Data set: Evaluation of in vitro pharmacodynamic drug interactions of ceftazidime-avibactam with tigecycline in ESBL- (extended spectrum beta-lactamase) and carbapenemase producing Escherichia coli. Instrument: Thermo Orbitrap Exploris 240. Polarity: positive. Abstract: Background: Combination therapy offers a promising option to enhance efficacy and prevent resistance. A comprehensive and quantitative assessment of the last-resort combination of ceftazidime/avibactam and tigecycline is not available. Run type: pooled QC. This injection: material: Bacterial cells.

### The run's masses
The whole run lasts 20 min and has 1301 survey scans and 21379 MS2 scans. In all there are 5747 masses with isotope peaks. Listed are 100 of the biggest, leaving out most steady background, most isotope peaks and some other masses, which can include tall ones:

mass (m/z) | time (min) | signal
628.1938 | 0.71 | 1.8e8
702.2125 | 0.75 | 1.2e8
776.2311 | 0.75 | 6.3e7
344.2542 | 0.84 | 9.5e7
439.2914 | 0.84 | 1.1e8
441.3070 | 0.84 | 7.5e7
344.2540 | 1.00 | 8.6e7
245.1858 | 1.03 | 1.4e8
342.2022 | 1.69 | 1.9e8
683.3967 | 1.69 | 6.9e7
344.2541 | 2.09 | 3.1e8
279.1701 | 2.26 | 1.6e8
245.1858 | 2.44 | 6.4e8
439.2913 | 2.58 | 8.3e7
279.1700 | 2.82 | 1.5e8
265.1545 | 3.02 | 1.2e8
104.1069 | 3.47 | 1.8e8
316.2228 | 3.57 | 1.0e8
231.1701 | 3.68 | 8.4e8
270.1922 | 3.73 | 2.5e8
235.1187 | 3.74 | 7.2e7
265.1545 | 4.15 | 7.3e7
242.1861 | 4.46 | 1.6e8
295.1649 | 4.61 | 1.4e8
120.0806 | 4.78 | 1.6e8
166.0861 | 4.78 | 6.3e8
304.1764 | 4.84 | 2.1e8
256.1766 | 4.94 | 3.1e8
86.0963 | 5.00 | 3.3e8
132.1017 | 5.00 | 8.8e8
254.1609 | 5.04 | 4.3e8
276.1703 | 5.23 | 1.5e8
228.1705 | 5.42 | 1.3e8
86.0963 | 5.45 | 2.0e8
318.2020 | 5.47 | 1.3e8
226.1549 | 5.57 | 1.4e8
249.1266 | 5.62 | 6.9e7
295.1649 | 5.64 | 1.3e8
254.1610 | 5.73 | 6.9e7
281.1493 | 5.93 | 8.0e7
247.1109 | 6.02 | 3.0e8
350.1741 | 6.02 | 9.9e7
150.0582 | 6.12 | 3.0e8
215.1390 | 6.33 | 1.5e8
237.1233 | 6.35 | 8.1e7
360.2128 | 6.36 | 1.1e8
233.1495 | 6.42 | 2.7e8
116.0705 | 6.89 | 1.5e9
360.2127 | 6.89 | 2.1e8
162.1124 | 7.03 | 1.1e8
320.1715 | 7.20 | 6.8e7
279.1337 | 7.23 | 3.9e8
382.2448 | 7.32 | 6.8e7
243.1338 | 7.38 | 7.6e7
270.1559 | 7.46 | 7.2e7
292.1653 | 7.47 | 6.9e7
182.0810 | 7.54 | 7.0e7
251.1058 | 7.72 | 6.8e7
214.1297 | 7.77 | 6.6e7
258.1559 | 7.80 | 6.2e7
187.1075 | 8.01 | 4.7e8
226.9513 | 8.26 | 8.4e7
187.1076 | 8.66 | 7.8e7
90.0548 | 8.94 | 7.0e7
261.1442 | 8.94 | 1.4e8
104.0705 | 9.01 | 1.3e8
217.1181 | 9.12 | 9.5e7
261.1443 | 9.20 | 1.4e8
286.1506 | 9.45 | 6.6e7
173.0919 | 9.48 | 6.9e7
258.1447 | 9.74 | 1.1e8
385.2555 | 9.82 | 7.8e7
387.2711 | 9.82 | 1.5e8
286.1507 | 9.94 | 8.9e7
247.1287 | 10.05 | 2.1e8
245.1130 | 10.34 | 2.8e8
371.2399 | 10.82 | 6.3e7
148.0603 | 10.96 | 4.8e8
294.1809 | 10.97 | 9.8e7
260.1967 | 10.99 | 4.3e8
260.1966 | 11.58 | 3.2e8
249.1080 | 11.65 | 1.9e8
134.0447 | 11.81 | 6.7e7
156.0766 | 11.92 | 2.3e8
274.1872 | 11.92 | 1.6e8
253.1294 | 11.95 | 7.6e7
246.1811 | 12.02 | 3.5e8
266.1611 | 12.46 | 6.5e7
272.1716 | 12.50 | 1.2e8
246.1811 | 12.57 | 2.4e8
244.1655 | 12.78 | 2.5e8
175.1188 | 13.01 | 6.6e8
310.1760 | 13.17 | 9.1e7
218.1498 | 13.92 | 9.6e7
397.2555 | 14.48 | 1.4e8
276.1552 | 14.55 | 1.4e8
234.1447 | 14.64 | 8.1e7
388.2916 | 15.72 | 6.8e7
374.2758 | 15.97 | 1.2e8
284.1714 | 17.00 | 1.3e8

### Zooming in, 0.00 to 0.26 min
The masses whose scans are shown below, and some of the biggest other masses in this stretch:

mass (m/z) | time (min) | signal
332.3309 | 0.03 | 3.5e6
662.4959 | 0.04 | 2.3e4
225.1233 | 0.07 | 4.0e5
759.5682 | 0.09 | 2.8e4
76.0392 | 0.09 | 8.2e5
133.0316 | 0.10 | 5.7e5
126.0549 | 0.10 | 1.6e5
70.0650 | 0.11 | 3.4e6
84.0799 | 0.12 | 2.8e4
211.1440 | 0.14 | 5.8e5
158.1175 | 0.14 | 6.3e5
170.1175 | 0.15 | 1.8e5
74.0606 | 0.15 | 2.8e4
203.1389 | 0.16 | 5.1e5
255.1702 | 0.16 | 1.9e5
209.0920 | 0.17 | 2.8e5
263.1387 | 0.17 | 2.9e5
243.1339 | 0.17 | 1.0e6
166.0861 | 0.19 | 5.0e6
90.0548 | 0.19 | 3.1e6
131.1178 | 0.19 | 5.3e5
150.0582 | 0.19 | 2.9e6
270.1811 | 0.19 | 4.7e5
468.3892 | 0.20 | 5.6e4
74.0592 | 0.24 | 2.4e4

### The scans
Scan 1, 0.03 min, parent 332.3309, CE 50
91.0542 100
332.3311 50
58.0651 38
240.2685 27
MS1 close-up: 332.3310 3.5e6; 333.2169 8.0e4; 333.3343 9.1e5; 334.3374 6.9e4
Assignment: [M]+ of C23H42N: Benzyl-dimethyl-tetradecylammonium, CCCCCCCCCCCCCC[N+](C)(C)Cc1ccccc1, or an isomer much like it. Confidence 0.97. Likely class: Benzene and substituted derivatives.
Peak formulas, by exact mass: 332.3311 C23H42N+ (precursor); 240.2685 C16H34N+ (loss of C7H8); 91.0542 C7H7+; 58.0651 C3H8N+

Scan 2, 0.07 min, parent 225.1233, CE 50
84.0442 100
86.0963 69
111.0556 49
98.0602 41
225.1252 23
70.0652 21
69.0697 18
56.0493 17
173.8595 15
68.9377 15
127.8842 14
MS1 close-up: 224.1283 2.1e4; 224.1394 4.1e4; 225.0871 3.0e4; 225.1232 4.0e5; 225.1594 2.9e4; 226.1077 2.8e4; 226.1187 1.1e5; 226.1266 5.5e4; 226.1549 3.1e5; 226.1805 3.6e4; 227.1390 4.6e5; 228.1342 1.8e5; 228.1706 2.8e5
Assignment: Composition C11H17N2O3+; not identified further. Confidence 1.00.
Peak formulas, by exact mass: 225.1252 C11H17N2O3+ (precursor); 111.0556 C5H7N2O+; 98.0602 C5H8NO+; 86.0963 C5H12N+; 84.0442 C4H6NO+; 70.0652 C4H8N+; 69.0697 C5H9+; 56.0493 C3H6N+

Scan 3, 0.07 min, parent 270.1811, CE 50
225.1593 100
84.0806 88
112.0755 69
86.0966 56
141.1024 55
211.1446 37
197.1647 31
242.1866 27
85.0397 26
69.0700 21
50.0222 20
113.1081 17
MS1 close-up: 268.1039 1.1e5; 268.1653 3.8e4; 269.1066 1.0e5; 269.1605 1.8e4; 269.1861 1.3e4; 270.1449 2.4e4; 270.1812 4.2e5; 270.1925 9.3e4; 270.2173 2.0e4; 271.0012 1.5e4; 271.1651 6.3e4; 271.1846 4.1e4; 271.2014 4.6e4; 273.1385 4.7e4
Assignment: Composition C13H24N3O3+; not identified further. Confidence 0.94. Likely class: Carboxylic acids and derivatives.
Peak formulas, by exact mass: 242.1866 C12H24N3O2+ (loss of CO); 225.1593 C12H21N2O2+ (loss of CH3NO); 211.1446 C11H19N2O2+ (loss of C2H5NO); 197.1647 C11H21N2O+ (loss of C2H3NO2); 141.1024 C7H13N2O+; 113.1081 C6H13N2+; 112.0755 C6H10NO+; 86.0966 C5H12N+; 85.0397 C3H5N2O+; 84.0806 C5H10N+; 69.0700 C5H9+

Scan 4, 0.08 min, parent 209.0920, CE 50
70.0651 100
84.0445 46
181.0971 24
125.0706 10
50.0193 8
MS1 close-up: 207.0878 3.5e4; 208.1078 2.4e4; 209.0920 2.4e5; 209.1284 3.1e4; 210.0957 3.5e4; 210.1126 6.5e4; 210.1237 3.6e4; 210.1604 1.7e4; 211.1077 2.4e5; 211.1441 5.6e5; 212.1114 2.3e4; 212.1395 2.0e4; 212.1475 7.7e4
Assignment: Composition C10H13N2O3+; not identified further. Confidence 1.00. Likely class: Carboxylic acids and derivatives.
Peak formulas, by exact mass: 181.0971 C9H13N2O2+ (loss of CO); 125.0706 C6H9N2O+ (loss of C4H4O2); 84.0445 C4H6NO+; 70.0651 C4H8N+
Chance of each structure: 1,7-diazatricyclo[7.3.0.03,7]dodecane-2,6,8-trione, O=C1C2CCC(=O)N2C(=O)C2CCCN12 as [M+H]+ 0.21; Cyclo(Pro-Glu), O=C(O)CCC1NC(=O)C2CCCN2C1=O as [M+H-H2O]+ 0.10; PyroGlu-Pro, O=C1CCC(C(=O)N2CCCC2C(=O)O)N1 as [M+H-H2O]+ 0.06; other 0.63

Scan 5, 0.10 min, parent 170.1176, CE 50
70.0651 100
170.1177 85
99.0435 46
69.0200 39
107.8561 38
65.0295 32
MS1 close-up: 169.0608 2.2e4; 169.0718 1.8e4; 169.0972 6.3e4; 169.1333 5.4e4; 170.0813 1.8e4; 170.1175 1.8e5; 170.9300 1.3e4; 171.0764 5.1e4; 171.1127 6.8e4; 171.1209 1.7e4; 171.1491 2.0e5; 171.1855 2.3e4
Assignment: Composition C9H16NO2+; not identified further. Confidence 0.95.
Peak formulas, by exact mass: 170.1177 C9H16NO2+ (precursor); 99.0435 C5H7O2+ (loss of C4H9N); 70.0651 C4H8N+

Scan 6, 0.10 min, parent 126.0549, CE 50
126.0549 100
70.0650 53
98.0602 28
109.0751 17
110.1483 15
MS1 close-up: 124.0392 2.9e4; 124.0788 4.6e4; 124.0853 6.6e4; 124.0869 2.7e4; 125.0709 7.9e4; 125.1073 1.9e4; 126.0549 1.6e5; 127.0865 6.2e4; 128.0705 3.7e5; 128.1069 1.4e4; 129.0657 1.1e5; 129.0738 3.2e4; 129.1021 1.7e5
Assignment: Composition C6H8NO2+; not identified further. Confidence 0.99.
Peak formulas, by exact mass: 126.0549 C6H8NO2+ (precursor); 98.0602 C5H8NO+ (loss of CO); 70.0650 C4H8N+ (loss of C2O2)

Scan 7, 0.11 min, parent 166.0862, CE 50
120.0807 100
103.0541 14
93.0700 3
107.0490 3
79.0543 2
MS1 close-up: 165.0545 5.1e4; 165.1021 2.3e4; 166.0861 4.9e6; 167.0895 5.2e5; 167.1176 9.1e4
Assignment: Level 2: Phenylalanine | C9H11NO2 | [M+H]+ | NC(Cc1ccccc1)C(=O)O.
Peak formulas, by exact mass: 120.0807 C8H10N+ (loss of CH2O2); 107.0490 C7H7O+ (loss of C2H5NO); 103.0541 C8H7+ (loss of CH5NO2); 93.0700 C7H9+ (loss of C2H3NO2); 79.0543 C6H7+ (loss of C3H5NO2)

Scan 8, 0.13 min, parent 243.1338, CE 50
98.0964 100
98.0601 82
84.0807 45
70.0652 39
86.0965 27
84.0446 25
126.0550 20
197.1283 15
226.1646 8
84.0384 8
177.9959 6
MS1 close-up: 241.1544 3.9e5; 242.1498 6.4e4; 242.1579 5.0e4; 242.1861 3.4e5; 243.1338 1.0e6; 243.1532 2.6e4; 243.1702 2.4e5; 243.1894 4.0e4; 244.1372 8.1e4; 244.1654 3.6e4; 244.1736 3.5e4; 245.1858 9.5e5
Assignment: Composition C11H19N2O4+; not identified further. Confidence 0.99.
Peak formulas, by exact mass: 197.1283 C10H17N2O2+ (loss of CH2O2); 126.0550 C6H8NO2+; 98.0964 C6H12N+; 98.0601 C5H8NO+; 86.0965 C5H12N+; 84.0807 C5H10N+; 84.0446 C4H6NO+; 70.0652 C4H8N+

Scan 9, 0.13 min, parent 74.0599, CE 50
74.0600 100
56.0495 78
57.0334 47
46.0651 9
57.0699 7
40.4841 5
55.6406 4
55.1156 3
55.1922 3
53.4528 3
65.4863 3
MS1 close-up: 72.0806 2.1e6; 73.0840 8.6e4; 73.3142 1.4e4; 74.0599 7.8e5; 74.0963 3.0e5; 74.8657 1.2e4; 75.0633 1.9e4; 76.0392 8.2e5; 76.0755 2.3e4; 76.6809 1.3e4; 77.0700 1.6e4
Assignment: Likely formula C3H7NO ([M+H]+, ion C3H8NO+). Confidence 0.89.
Peak formulas, by exact mass: 74.0600 C3H8NO+ (precursor); 57.0334 C3H5O+ (loss of NH3); 56.0495 C3H6N+ (loss of H2O); 46.0651 C2H8N+ (loss of CO)
Chance of each structure for C3H7NO [M+H]+: Aminoacetone, CC(=O)CN 0.39; Propanamide, CCC(N)=O 0.09; 2-aminoprop-2-en-1-ol, C=C(N)CO 0.03; other 0.49

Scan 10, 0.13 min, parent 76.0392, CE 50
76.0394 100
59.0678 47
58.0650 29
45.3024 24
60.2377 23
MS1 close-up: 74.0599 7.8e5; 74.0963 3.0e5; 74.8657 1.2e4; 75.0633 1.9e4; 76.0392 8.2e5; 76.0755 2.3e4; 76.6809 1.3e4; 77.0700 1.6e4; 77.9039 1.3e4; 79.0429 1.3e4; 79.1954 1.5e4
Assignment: Best ion formula, uncertain: C2H6NO2+.

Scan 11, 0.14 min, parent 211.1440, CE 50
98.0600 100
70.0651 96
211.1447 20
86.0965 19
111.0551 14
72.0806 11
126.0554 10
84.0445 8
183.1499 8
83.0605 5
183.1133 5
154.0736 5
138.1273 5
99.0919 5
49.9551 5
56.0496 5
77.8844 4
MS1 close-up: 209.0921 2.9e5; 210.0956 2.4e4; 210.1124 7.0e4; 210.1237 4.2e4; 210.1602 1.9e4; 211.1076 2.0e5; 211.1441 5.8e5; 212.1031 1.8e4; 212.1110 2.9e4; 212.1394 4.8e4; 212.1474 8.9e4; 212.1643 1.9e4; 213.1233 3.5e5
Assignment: Composition C11H19N2O2+; not identified further. Confidence 1.00. Likely class: Carboxylic acids and derivatives.
Peak formulas, by exact mass: 211.1447 C11H19N2O2+ (precursor); 183.1499 C10H19N2O+ (loss of CO); 183.1133 C9H15N2O2+ (loss of C2H4); 138.1273 C9H16N+ (loss of C2H3NO2); 126.0554 C6H8NO2+ (loss of C5H11N); 111.0551 C5H7N2O+; 99.0919 C5H11N2+; 98.0600 C5H8NO+; 86.0965 C5H12N+; 84.0445 C4H6NO+; 83.0605 C4H7N2+; 72.0806 C4H10N+; 70.0651 C4H8N+; 56.0496 C3H6N+

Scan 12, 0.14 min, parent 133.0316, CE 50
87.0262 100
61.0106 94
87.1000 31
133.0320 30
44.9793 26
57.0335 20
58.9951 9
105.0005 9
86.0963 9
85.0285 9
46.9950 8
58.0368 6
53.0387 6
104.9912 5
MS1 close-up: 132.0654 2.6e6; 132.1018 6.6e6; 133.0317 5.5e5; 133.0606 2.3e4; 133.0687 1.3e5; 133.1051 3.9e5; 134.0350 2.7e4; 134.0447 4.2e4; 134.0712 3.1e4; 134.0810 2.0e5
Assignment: Likely formula C5H8O2S ([M+H]+, ion C5H9O2S+). Confidence 0.72. The spectrum may be mixed.
Peak formulas, by exact mass: 133.0320 C5H9O2S+ (precursor); 105.0005 C3H5O2S+ (loss of C2H4); 87.0262 C4H7S+ (loss of CH2O2); 85.0285 C4H5O2+ (loss of CH4S); 61.0106 C2H5S+ (loss of C3H4O2); 58.9951 C2H3S+ (loss of C3H6O2); 57.0335 C3H5O+ (loss of C2H4OS); 53.0387 C4H5+ (loss of CH4O2S); 46.9950 CH3S+ (loss of C4H6O2); 44.9793 CHS+ (loss of C4H8O2)
Chance of each structure for C5H8O2S [M+H]+: 3-methylsulfanyloxolan-2-one, CSC1CCOC1=O 0.19; other 0.81

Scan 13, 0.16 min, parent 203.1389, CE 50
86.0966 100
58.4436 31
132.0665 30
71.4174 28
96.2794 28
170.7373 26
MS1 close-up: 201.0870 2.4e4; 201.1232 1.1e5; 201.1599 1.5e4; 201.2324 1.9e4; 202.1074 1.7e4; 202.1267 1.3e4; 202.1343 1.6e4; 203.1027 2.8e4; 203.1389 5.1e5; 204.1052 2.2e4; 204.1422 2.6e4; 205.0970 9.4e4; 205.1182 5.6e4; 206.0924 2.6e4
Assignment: Composition C9H19N2O3+; not identified further. This scan alone may not settle the call.

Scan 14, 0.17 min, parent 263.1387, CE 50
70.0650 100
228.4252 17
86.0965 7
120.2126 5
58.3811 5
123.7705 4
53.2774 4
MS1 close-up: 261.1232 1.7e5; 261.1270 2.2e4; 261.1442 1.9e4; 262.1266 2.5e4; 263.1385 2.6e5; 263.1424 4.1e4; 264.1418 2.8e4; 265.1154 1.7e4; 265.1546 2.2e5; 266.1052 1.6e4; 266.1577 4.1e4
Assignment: Likely formula C14H18N2O3 ([M+H]+, ion C14H19N2O3+). Confidence 0.87.
Peak formulas, by exact mass: 86.0965 C5H12N+; 70.0650 C4H8N+

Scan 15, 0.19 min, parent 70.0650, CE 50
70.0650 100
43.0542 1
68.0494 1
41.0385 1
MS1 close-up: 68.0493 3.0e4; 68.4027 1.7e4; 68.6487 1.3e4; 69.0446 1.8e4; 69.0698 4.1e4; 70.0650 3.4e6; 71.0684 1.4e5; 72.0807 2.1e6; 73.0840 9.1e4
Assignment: Composition C4H8N+; not identified further. Confidence 0.99.
Peak formulas, by exact mass: 70.0650 C4H8N+ (precursor); 43.0542 C3H7+ (loss of HCN); 41.0385 C3H5+ (loss of CH3N)

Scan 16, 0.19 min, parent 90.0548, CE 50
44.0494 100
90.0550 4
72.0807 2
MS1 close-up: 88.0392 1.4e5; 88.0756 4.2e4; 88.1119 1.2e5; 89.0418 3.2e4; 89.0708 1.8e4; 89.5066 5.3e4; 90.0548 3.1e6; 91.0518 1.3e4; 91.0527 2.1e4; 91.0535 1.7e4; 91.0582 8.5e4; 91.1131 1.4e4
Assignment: Tentatively Alanine, CC(N)C(=O)O (C3H7NO2, [M+H]+). Confidence 0.51.
Peak formulas, by exact mass: 90.0550 C3H8NO2+ (precursor); 44.0494 C2H6N+ (loss of CH2O2)
Chance of each structure for C3H7NO2 [M+H]+: Alanine, CC(N)C(=O)O 0.51; Sarcosine, CNCC(=O)O 0.13; other 0.36

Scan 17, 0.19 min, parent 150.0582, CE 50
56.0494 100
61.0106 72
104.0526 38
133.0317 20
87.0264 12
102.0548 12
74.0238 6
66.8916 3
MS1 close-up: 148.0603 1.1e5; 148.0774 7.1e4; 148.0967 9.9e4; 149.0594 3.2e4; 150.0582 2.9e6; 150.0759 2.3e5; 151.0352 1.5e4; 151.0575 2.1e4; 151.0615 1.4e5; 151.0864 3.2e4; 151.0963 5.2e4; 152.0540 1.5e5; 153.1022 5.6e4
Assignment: [M+H]+ of Methionine (C5H11NO2S); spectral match. CSCCC(N)C(=O)O.
Peak formulas, by exact mass: 133.0317 C5H9O2S+ (loss of NH3); 104.0526 C4H10NS+ (loss of CH2O2); 102.0548 C4H8NO2+ (loss of CH4S); 87.0264 C4H7S+ (loss of CH5NO2); 74.0238 C2H4NO2+ (loss of C3H8S); 61.0106 C2H5S+ (loss of C3H7NO2); 56.0494 C3H6N+ (loss of C2H6O2S)

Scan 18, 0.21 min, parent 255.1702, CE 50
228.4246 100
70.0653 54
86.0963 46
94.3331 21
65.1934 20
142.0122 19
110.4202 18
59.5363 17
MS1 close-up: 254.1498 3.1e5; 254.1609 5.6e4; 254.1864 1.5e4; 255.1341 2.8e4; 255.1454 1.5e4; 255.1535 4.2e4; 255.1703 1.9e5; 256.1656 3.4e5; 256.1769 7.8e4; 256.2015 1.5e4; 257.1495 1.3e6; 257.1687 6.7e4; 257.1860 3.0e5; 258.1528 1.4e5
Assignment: Best ion formula, uncertain: C13H23N2O3+. Much of the strong signal is not assigned to this ion.

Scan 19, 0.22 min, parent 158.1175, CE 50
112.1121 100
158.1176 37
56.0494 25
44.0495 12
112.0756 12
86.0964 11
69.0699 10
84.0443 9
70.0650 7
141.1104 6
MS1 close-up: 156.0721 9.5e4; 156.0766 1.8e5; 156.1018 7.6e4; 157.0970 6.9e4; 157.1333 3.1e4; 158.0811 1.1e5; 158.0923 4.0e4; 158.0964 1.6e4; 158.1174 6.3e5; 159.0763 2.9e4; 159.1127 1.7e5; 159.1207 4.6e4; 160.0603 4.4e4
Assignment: Likely formula C8H15NO2 ([M+H]+, ion C8H16NO2+). Confidence 0.85. Likely class: Carboxylic acids and derivatives.
Peak formulas, by exact mass: 158.1176 C8H16NO2+ (precursor); 112.1121 C7H14N+ (loss of CH2O2); 112.0756 C6H10NO+ (loss of C2H6O); 86.0964 C5H12N+ (loss of C3H4O2); 84.0443 C4H6NO+ (loss of C4H10O); 70.0650 C4H8N+ (loss of C4H8O2); 69.0699 C5H9+ (loss of C3H7NO2); 56.0494 C3H6N+; 44.0495 C2H6N+
Chance of each structure for C8H15NO2 [M+H]+: 2-(ethenylamino)-4-methylpentanoic acid, C=CNC(CC(C)C)C(=O)O 0.15; 2-methyl-4-(2-methylpropyl)-1,3-oxazolidin-5-one, CC(C)CC1NC(C)OC1=O 0.09; 2-(pentylideneamino)propanoic acid, CCCCC=NC(C)C(=O)O 0.06; C=CNC(C(=O)O)C(C)CC (in silico) 0.05; other 0.65

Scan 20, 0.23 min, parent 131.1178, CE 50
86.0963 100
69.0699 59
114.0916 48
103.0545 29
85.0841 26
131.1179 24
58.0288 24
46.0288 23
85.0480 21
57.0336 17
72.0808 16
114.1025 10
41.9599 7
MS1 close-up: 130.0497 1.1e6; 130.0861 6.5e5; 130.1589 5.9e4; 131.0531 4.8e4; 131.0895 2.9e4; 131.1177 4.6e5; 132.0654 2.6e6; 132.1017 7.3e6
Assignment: Likely formula C6H14N2O ([M+H]+, ion C6H15N2O+). Confidence 0.97. Likely class: Carboxylic acids and derivatives.
Peak formulas, by exact mass: 131.1179 C6H15N2O+ (precursor); 114.0916 C6H12NO+ (loss of NH3); 86.0963 C5H12N+ (loss of CH3NO); 72.0808 C4H10N+ (loss of C2H5NO); 69.0699 C5H9+ (loss of CH6N2O); 58.0288 C2H4NO+ (loss of C4H11N); 57.0336 C3H5O+ (loss of C3H10N2); 46.0288 CH4NO+ (loss of C5H11N)
Chance of each structure for C6H14N2O [M+H]+: N-(5-aminopentyl)formamide, NCCCCCNC=O 0.45; other 0.55

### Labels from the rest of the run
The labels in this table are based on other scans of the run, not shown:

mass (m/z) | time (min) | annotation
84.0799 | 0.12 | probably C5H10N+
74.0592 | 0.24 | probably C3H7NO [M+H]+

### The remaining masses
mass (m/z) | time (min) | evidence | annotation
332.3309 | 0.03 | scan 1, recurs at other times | Benzyl-dimethyl-tetradecylammonium or an isomer, C23H42N [M]+, usually a lab contaminant (perhaps background, or a peak's tail)
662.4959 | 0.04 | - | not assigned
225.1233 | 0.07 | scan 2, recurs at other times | C11H17N2O3+ (perhaps background, or a peak's tail)
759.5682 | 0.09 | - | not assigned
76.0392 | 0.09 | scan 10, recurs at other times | tentatively C2H6NO2+ (perhaps background, or a peak's tail)
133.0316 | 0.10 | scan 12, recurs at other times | probably C5H8O2S [M+H]+ (the spectrum may be mixed) (perhaps background, or a peak's tail)
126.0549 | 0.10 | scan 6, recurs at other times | C6H8NO2+ (perhaps background, or a peak's tail)
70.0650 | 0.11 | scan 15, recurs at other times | C4H8N+ (perhaps background, or a peak's tail)
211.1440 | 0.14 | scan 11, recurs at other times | C11H19N2O2+ (perhaps background, or a peak's tail)
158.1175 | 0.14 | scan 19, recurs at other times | probably C8H15NO2 [M+H]+ (perhaps background, or a peak's tail)
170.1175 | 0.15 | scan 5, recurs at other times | C9H16NO2+ (perhaps background, or a peak's tail)
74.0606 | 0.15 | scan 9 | probably C3H7NO [M+H]+
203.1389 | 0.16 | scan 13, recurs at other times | probably C9H19N2O3+ (perhaps background, or a peak's tail)
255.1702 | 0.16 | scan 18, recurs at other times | tentatively C13H23N2O3+ (the spectrum may be mixed) (perhaps background, or a peak's tail)
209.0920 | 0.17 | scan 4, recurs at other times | C10H13N2O3+ (perhaps background, or a peak's tail)
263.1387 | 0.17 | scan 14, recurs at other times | probably C14H18N2O3 [M+H]+ (perhaps background, or a peak's tail)
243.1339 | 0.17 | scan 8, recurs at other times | C11H19N2O4+ (perhaps background, or a peak's tail)
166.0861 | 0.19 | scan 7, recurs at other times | putatively Phenylalanine, C9H11NO2 [M+H]+ (perhaps background, or a peak's tail)
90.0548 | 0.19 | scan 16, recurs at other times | tentatively Alanine, C3H7NO2 [M+H]+ (perhaps background, or a peak's tail)
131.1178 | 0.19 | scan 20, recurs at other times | probably C6H14N2O [M+H]+ (perhaps background, or a peak's tail)
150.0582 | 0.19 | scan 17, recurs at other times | putatively Methionine, C5H11NO2S [M+H]+ (perhaps background, or a peak's tail)
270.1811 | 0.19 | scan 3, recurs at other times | C13H24N3O3+ (perhaps background, or a peak's tail)
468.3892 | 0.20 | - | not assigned